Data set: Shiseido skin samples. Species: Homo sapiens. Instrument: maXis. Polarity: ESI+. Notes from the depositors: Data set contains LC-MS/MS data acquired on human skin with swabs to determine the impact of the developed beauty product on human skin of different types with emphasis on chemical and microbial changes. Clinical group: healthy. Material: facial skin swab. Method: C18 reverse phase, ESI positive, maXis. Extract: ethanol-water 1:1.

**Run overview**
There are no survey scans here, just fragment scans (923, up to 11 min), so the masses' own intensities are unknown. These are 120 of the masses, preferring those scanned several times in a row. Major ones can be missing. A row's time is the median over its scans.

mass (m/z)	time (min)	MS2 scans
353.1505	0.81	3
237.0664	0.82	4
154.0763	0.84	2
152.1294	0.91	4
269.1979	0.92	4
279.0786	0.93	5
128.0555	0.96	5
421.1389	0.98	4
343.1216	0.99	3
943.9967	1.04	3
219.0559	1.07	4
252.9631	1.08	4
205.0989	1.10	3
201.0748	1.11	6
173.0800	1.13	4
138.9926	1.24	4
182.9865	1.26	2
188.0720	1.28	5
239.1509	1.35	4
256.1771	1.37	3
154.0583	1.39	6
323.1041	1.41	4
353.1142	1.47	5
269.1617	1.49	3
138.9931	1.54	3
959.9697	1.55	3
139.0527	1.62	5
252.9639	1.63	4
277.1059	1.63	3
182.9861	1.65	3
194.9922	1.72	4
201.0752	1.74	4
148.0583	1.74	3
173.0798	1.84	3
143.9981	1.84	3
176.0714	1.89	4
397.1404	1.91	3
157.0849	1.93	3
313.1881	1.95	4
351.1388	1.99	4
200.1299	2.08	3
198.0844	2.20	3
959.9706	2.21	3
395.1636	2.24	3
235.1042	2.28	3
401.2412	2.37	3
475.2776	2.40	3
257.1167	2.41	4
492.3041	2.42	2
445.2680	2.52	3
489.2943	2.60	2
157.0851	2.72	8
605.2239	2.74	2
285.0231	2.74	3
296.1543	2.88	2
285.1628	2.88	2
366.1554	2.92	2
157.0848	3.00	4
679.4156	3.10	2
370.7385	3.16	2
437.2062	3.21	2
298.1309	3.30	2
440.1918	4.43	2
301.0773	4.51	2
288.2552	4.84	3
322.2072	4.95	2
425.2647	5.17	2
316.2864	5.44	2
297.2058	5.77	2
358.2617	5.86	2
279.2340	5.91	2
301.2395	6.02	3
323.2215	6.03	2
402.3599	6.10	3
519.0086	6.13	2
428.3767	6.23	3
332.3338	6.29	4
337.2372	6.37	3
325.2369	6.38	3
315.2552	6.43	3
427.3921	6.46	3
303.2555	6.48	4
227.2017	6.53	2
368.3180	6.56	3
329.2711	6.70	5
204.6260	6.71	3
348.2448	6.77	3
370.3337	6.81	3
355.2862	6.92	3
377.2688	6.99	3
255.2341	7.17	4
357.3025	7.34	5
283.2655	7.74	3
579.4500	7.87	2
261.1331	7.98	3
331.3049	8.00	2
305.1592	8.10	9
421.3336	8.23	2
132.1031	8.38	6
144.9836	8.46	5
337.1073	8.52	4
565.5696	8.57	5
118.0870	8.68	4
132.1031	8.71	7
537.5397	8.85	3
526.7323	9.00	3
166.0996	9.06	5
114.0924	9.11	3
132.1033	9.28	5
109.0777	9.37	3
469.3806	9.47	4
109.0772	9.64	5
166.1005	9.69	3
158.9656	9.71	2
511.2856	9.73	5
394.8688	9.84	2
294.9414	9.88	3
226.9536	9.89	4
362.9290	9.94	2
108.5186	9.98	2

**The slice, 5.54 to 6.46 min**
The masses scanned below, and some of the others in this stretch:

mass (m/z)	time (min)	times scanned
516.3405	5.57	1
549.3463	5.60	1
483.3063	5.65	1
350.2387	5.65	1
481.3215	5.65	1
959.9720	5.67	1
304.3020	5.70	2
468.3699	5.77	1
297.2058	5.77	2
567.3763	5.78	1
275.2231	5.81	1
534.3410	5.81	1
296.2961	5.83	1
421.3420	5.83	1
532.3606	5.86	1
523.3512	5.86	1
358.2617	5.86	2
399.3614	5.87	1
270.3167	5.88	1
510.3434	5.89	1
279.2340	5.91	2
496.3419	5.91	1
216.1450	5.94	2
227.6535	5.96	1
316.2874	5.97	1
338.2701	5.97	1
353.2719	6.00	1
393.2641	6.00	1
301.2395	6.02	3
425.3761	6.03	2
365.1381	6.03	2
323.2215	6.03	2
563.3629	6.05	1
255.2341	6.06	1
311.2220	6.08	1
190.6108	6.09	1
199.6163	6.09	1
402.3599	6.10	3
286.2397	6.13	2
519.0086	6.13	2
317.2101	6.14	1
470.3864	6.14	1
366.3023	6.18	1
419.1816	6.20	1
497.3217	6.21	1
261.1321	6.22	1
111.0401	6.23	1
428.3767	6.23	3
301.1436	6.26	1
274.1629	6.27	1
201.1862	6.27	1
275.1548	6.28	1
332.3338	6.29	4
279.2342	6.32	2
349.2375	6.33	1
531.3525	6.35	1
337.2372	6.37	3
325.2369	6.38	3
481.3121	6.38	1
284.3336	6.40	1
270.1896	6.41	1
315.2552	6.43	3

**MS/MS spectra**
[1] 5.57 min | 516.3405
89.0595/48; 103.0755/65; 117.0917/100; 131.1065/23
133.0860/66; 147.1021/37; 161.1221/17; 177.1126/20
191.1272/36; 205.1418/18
Best ion formula, uncertain: C23H50NO11+.
Structure candidates for C23H49NO11 [M+H]+, most likely first: COCCOCCOCCOCCOCCOCCOCCOCCOCCOCCOCCN, p=39%; none of these, p=61%
Assigned peaks: m/z 89.0595 C4H9O2+; m/z 103.0755 C5H11O2+; m/z 117.0917 C6H13O2+; m/z 131.1065 C7H15O2+; m/z 133.0860 C6H13O3+; m/z 147.1021 C7H15O3+; m/z 177.1126 C8H17O4+; m/z 191.1272 C9H19O4+; m/z 205.1418 C10H21O4+

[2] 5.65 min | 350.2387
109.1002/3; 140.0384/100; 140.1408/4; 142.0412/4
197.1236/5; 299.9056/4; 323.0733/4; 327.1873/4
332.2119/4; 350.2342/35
[M+H]+ of C17H35NO4S; a weak lead is 2-[methyl(tetradecanoyl)amino]ethanesulfonic acid, CCCCCCCCCCCCCC(=O)N(C)CCS(=O)(=O)O or something close to it. A better scan would help confirm this.
Assigned peaks: m/z 140.0384 C3H10NO3S+; m/z 350.2342 C17H36NO4S+ precursor

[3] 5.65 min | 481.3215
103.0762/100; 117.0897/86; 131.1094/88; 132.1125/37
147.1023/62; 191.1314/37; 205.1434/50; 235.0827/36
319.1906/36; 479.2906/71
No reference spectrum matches. Formula: undetermined.

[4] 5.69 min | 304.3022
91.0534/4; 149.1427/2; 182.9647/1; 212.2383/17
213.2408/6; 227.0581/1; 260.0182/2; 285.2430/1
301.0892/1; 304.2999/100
The ion is C21H38N+. Class: Benzene and substituted derivatives. A better scan would help confirm this.
Assigned peaks: m/z 91.0534 C7H7+; m/z 212.2383 C14H30N+; m/z 304.2999 C21H38N+ precursor

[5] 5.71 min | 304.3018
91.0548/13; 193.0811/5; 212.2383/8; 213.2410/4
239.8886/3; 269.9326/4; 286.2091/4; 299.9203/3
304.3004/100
The ion is C21H38N+.

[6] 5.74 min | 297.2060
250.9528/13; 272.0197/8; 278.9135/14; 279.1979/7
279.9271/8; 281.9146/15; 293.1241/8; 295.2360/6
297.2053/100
Best ion formula, uncertain: C15H30NaO4+. Another ion of the same compound would help confirm this.

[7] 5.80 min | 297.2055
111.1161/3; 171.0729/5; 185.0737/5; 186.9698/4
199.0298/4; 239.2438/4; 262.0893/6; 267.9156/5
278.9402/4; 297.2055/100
The ion is C15H30NaO4+. Another ion of the same compound would help confirm this.

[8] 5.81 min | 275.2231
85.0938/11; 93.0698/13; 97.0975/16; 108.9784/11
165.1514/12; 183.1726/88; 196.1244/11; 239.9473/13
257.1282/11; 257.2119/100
A weak lead: MG 12:0, C15H30O4, [M+H]+. A better scan would help confirm this.
Assigned peaks: m/z 93.0698 C7H9+; m/z 183.1726 C12H23O+; m/z 257.2119 C15H29O3+

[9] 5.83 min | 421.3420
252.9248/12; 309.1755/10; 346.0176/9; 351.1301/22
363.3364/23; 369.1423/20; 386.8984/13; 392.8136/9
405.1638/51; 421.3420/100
Best ion formula, uncertain: C23H46N2NaO3+. Another ion of the same compound would help confirm this. Much of the strong signal is not assigned to this ion.

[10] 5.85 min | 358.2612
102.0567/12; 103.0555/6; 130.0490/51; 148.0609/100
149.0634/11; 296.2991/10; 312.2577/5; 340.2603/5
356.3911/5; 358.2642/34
[M+H]+ of C19H35NO5; a weak lead is 2-(tetradecanoylamino)pentanedioic acid, CCCCCCCCCCCCCC(=O)NC(CCC(=O)O)C(=O)O or something close to it. Class: Carboxylic acids and derivatives. A better scan would help confirm this.
Structure candidates for C19H35NO5 [M+H]+, most likely first: 2-(tetradecanoylamino)pentanedioic acid, CCCCCCCCCCCCCC(=O)NC(CCC(=O)O)C(=O)O, p=35%; 4-amino-5-oxo-5-tetradecanoyloxypentanoic acid, CCCCCCCCCCCCCC(=O)OC(=O)C(N)CCC(=O)O, p=3%; none of these, p=62%
Assigned peaks: m/z 102.0567 C4H8NO2+; m/z 103.0555 C8H7+; m/z 130.0490 C5H8NO3+; m/z 148.0609 C5H10NO4+

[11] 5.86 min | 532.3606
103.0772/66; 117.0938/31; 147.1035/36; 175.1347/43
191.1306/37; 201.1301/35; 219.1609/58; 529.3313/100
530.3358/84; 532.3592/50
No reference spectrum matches. Formula: undetermined. By mass alone: 103.0772 C5H11O2+.

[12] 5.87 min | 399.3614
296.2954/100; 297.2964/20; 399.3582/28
[M+H]+ of C23H46N2O3; probably pendecamaine, CCCCCCCCCCCCCCCC(=O)NCCC[N+](C)(C)CC(=O)[O-] or a near isomer.
Assigned peaks: m/z 296.2954 C19H38NO+; m/z 399.3582 C23H47N2O3+ precursor

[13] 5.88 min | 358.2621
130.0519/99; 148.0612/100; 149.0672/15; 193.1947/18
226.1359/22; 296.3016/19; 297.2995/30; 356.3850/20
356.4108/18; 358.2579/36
[M+H]+ of C19H35NO5; a weak lead is 2-(tetradecanoylamino)pentanedioic acid, CCCCCCCCCCCCCC(=O)NC(CCC(=O)O)C(=O)O or something close to it.

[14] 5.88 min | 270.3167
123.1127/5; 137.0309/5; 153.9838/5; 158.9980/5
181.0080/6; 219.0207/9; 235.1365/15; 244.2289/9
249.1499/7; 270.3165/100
Best ion formula, uncertain: C18H40N+. A better scan would help confirm this.

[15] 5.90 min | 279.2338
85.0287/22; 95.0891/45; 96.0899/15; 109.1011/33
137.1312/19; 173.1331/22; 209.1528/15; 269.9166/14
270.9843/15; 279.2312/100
Best ion formula, uncertain: C18H31O2+. A better scan would help confirm this.

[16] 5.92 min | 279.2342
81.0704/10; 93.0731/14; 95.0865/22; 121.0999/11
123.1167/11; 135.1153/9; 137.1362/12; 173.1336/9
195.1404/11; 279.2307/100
Best ion formula, uncertain: C18H31O2+.

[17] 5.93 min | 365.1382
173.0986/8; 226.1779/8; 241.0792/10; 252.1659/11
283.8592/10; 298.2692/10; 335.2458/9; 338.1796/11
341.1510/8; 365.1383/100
The ion is C20H22NaO5+. Another ion of the same compound would help confirm this.

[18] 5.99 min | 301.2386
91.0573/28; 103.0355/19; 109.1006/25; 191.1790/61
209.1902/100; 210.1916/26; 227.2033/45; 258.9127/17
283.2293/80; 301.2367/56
Likely formula C17H32O4 ([M+H]+, ion C17H33O4+).
Assigned peaks: m/z 109.1006 C8H13+; m/z 191.1790 C14H23+; m/z 209.1902 C14H25O+; m/z 227.2033 C14H27O2+; m/z 283.2293 C17H31O3+; m/z 301.2367 C17H33O4+ precursor

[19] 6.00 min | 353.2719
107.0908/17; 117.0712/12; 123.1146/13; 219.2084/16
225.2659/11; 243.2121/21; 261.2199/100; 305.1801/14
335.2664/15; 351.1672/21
Best ion formula, uncertain: C21H37O4+. This spectrum alone may not be enough to confirm it.
Assigned peaks: m/z 117.0712 C9H9+; m/z 219.2084 C16H27+; m/z 243.2121 C18H27+; m/z 261.2199 C18H29O+

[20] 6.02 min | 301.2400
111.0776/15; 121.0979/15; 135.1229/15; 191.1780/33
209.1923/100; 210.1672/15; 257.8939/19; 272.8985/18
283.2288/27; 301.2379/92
Likely formula C17H32O4 ([M+H]+, ion C17H33O4+). A better scan would help confirm this.
Assigned peaks: m/z 191.1780 C14H23+; m/z 209.1923 C14H25O+; m/z 283.2288 C17H31O3+; m/z 301.2379 C17H33O4+ precursor

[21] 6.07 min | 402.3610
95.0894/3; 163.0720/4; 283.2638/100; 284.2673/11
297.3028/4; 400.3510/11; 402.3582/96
[M]+ of C23H48NO4; a weak lead is 2-hexadecanoyloxyethyl-bis(2-hydroxyethyl)-methylazanium, CCCCCCCCCCCCCCCC(=O)OCC[N+](C)(CCO)CCO or something close to it. A better scan would help confirm this.
Assigned peaks: m/z 283.2638 C18H35O2+

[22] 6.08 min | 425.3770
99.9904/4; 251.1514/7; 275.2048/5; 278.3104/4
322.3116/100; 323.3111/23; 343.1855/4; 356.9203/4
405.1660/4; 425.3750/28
Best ion formula, uncertain: C25H49N2O3+. A better scan would help confirm this.
Structure candidates for C25H48N2O3 [M+H]+, most likely first: CCCCCCCCC=CCCCCCCCC(=O)NCCC[N+](C)(C)CC(=O)[O-], p=27%; none of these, p=73%
Assigned peaks: m/z 322.3116 C21H40NO+; m/z 425.3750 C25H49N2O3+ precursor

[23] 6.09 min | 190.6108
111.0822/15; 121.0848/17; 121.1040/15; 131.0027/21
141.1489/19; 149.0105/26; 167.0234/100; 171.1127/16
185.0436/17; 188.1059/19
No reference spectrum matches. Formula: undetermined.

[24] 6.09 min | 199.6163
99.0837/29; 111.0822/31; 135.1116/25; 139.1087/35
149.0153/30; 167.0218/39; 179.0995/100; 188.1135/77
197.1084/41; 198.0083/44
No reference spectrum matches. Formula: undetermined.

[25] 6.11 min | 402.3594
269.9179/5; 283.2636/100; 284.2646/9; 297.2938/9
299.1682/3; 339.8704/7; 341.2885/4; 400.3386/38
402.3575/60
[M]+ of C23H48NO4; a weak lead is 2-hexadecanoyloxyethyl-bis(2-hydroxyethyl)-methylazanium, CCCCCCCCCCCCCCCC(=O)OCC[N+](C)(CCO)CCO or something close to it. A better scan would help confirm this.
Assigned peaks: m/z 283.2636 C18H35O2+; m/z 402.3575 C23H48NO4+ precursor

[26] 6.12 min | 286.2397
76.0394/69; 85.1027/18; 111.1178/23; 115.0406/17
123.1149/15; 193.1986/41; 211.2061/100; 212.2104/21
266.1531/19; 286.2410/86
[M+H]+ of C16H31NO3; probably Gly-C14:0, CCCCCCCCCCCCCC(=O)NCC(=O)O or a near isomer.
Assigned peaks: m/z 76.0394 C2H6NO2+; m/z 85.1027 C6H13+; m/z 111.1178 C8H15+; m/z 115.0406 C5H7O3+; m/z 211.2061 C14H27O+; m/z 286.2410 C16H32NO3+ precursor

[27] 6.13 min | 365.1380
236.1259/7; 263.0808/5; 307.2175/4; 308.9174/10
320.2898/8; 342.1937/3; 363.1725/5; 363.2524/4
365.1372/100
Best ion formula, uncertain: C20H22NaO5+. Another ion of the same compound would help confirm this.

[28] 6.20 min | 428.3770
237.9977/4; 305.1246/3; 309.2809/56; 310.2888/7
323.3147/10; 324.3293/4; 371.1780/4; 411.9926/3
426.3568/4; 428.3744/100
Likely formula C25H50NO4 ([M]+, ion C25H50NO4+). A better scan would help confirm this.
Structure candidates for C25H50NO4 [M]+, most likely first: CCCCCCCCC=CCCCCCCCC(=O)OCC[N+](C)(CCO)CCO, p=34%; none of these, p=66%
Assigned peaks: m/z 309.2809 C20H37O2+; m/z 324.3293 C21H42NO+; m/z 428.3744 C25H50NO4+ precursor

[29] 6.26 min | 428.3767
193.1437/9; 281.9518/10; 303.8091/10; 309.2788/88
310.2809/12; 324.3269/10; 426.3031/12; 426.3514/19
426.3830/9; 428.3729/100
The ion is C25H50NO4+. A better scan would help confirm this.
Assigned peaks: m/z 193.1437 C9H21O4+; m/z 309.2788 C20H37O2+; m/z 324.3269 C21H42NO+; m/z 428.3729 C25H50NO4+ precursor

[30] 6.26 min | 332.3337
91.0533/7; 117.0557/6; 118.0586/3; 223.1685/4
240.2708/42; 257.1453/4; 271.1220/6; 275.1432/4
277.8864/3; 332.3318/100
Benzyl-dimethyl-tetradecylammonium, CCCCCCCCCCCCCC[N+](C)(C)Cc1ccccc1 or a close isomer (C23H42N, [M]+). A better scan would help confirm this.
Structure candidates, most likely first: Benzyl-dimethyl-tetradecylammonium, CCCCCCCCCCCCCC[N+](C)(C)Cc1ccccc1 as [M]+, p=39%; Piptamine(antibiotic), CCCCCCCCCCCCCCCN(C)Cc1ccccc1 as [M+H]+, p=4%; none of these, p=57%
Assigned peaks: m/z 91.0533 C7H7+; m/z 240.2708 C16H34N+; m/z 332.3318 C23H42N+ precursor

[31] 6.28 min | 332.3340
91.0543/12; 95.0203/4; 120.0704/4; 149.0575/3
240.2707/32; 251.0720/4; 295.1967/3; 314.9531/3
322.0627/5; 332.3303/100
[M]+ of C23H42N; a weak lead is Benzyl-dimethyl-tetradecylammonium, CCCCCCCCCCCCCC[N+](C)(C)Cc1ccccc1 or something close to it. Class: Benzene and substituted derivatives.
Assigned peaks: m/z 91.0543 C7H7+; m/z 240.2707 C16H34N+; m/z 332.3303 C23H42N+ precursor

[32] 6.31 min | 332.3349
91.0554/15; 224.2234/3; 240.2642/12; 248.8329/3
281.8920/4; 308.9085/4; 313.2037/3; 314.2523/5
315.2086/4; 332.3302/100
The ion is C23H42N+. A better scan would help confirm this.

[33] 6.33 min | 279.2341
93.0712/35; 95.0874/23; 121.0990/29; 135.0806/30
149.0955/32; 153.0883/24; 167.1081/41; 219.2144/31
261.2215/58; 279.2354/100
A weak lead: FA 18:3, C18H30O2, [M+H]+.
Assigned peaks: m/z 93.0712 C7H9+; m/z 95.0874 C7H11+; m/z 135.0806 C9H11O+; m/z 149.0955 C10H13O+; m/z 167.1081 C10H15O2+; m/z 261.2215 C18H29O+; m/z 279.2354 C18H31O2+ precursor

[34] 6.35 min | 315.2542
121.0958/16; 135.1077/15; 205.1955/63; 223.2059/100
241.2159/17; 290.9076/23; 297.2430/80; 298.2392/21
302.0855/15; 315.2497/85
A weak lead: MG 15:1, C18H34O4, [M+H]+.
Assigned peaks: m/z 205.1955 C15H25+; m/z 223.2059 C15H27O+; m/z 241.2159 C15H29O2+; m/z 297.2430 C18H33O3+; m/z 315.2497 C18H35O4+ precursor

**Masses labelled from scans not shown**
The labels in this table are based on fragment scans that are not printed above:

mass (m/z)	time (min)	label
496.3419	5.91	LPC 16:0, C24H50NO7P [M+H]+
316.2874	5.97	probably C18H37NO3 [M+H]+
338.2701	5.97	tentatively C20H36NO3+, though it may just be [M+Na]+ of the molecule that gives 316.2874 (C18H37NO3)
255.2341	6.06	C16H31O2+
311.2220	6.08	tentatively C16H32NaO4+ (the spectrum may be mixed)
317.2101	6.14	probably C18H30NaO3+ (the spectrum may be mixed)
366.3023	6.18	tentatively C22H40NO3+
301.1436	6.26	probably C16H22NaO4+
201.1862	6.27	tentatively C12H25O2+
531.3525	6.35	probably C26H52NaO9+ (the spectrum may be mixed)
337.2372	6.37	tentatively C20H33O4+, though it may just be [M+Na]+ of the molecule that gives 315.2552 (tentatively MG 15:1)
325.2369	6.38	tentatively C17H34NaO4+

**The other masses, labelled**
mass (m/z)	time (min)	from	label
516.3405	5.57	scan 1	tentatively C23H50NO11+
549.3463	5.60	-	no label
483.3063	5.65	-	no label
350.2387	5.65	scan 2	tentatively 2-[methyl(tetradecanoyl)amino]ethanesulfonic acid or an isomer, C17H35NO4S [M+H]+
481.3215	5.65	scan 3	no label
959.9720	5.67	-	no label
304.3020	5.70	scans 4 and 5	probably C21H38N+
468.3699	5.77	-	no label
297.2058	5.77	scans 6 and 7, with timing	probably [M+Na]+ of the molecule that gives 275.2231 (tentatively MG 12:0)
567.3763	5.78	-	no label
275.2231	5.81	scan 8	tentatively MG 12:0, C15H30O4 [M+H]+
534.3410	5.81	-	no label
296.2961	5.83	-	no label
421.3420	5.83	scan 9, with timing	probably [M+Na]+ of the molecule that gives 399.3614 (likely pendecamaine or an isomer), usually a lab contaminant
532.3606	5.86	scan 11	no label
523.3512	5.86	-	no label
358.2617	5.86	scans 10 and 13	tentatively 2-(tetradecanoylamino)pentanedioic acid or an isomer, C19H35NO5 [M+H]+
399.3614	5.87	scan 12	likely pendecamaine or an isomer, C23H46N2O3 [M+H]+, usually a lab contaminant
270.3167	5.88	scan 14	tentatively C18H40N+
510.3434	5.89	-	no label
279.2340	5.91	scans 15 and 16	tentatively C18H31O2+
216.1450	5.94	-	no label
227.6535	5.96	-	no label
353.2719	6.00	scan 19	tentatively C21H37O4+
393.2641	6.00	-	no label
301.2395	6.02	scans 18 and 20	probably C17H32O4 [M+H]+
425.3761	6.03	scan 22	tentatively C25H49N2O3+
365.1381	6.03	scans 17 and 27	probably C20H22NaO5+
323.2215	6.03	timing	probably [M+Na]+ of the molecule that gives 301.2395 (C17H32O4)
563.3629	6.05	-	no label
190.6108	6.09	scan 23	no label
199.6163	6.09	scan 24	no label
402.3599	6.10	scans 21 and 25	tentatively 2-hexadecanoyloxyethyl-bis(2-hydroxyethyl)-methylazanium or an isomer, C23H48NO4 [M]+, usually a lab contaminant
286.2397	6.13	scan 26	likely Gly-C14:0 or an isomer, C16H31NO3 [M+H]+
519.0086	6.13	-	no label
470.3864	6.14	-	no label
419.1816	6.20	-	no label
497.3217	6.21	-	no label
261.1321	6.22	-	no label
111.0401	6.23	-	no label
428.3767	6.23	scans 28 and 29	probably C25H50NO4 [M]+
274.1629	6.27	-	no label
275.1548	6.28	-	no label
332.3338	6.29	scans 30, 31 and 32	likely Benzyl-dimethyl-tetradecylammonium or an isomer, C23H42N [M]+, usually a lab contaminant
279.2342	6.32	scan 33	tentatively FA 18:3, C18H30O2 [M+H]+
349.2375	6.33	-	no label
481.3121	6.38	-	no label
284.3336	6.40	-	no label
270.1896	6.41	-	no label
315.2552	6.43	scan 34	tentatively MG 15:1, C18H34O4 [M+H]+

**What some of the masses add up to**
- At 5.81 min, 2 masses probably come from one molecule, tentatively MG 12:0 (C15H30O4): 275.2231 [M+H]+ and 297.2058 [M+Na]+.
- At 5.87 min, 2 masses probably come from one molecule, likely pendecamaine or an isomer (C23H46N2O3), usually a lab contaminant: 399.3614 [M+H]+ and 421.3420 [M+Na]+.
- At 6.02 min, 2 masses probably come from one molecule, C17H32O4: 301.2395 [M+H]+ and 323.2215 [M+Na]+.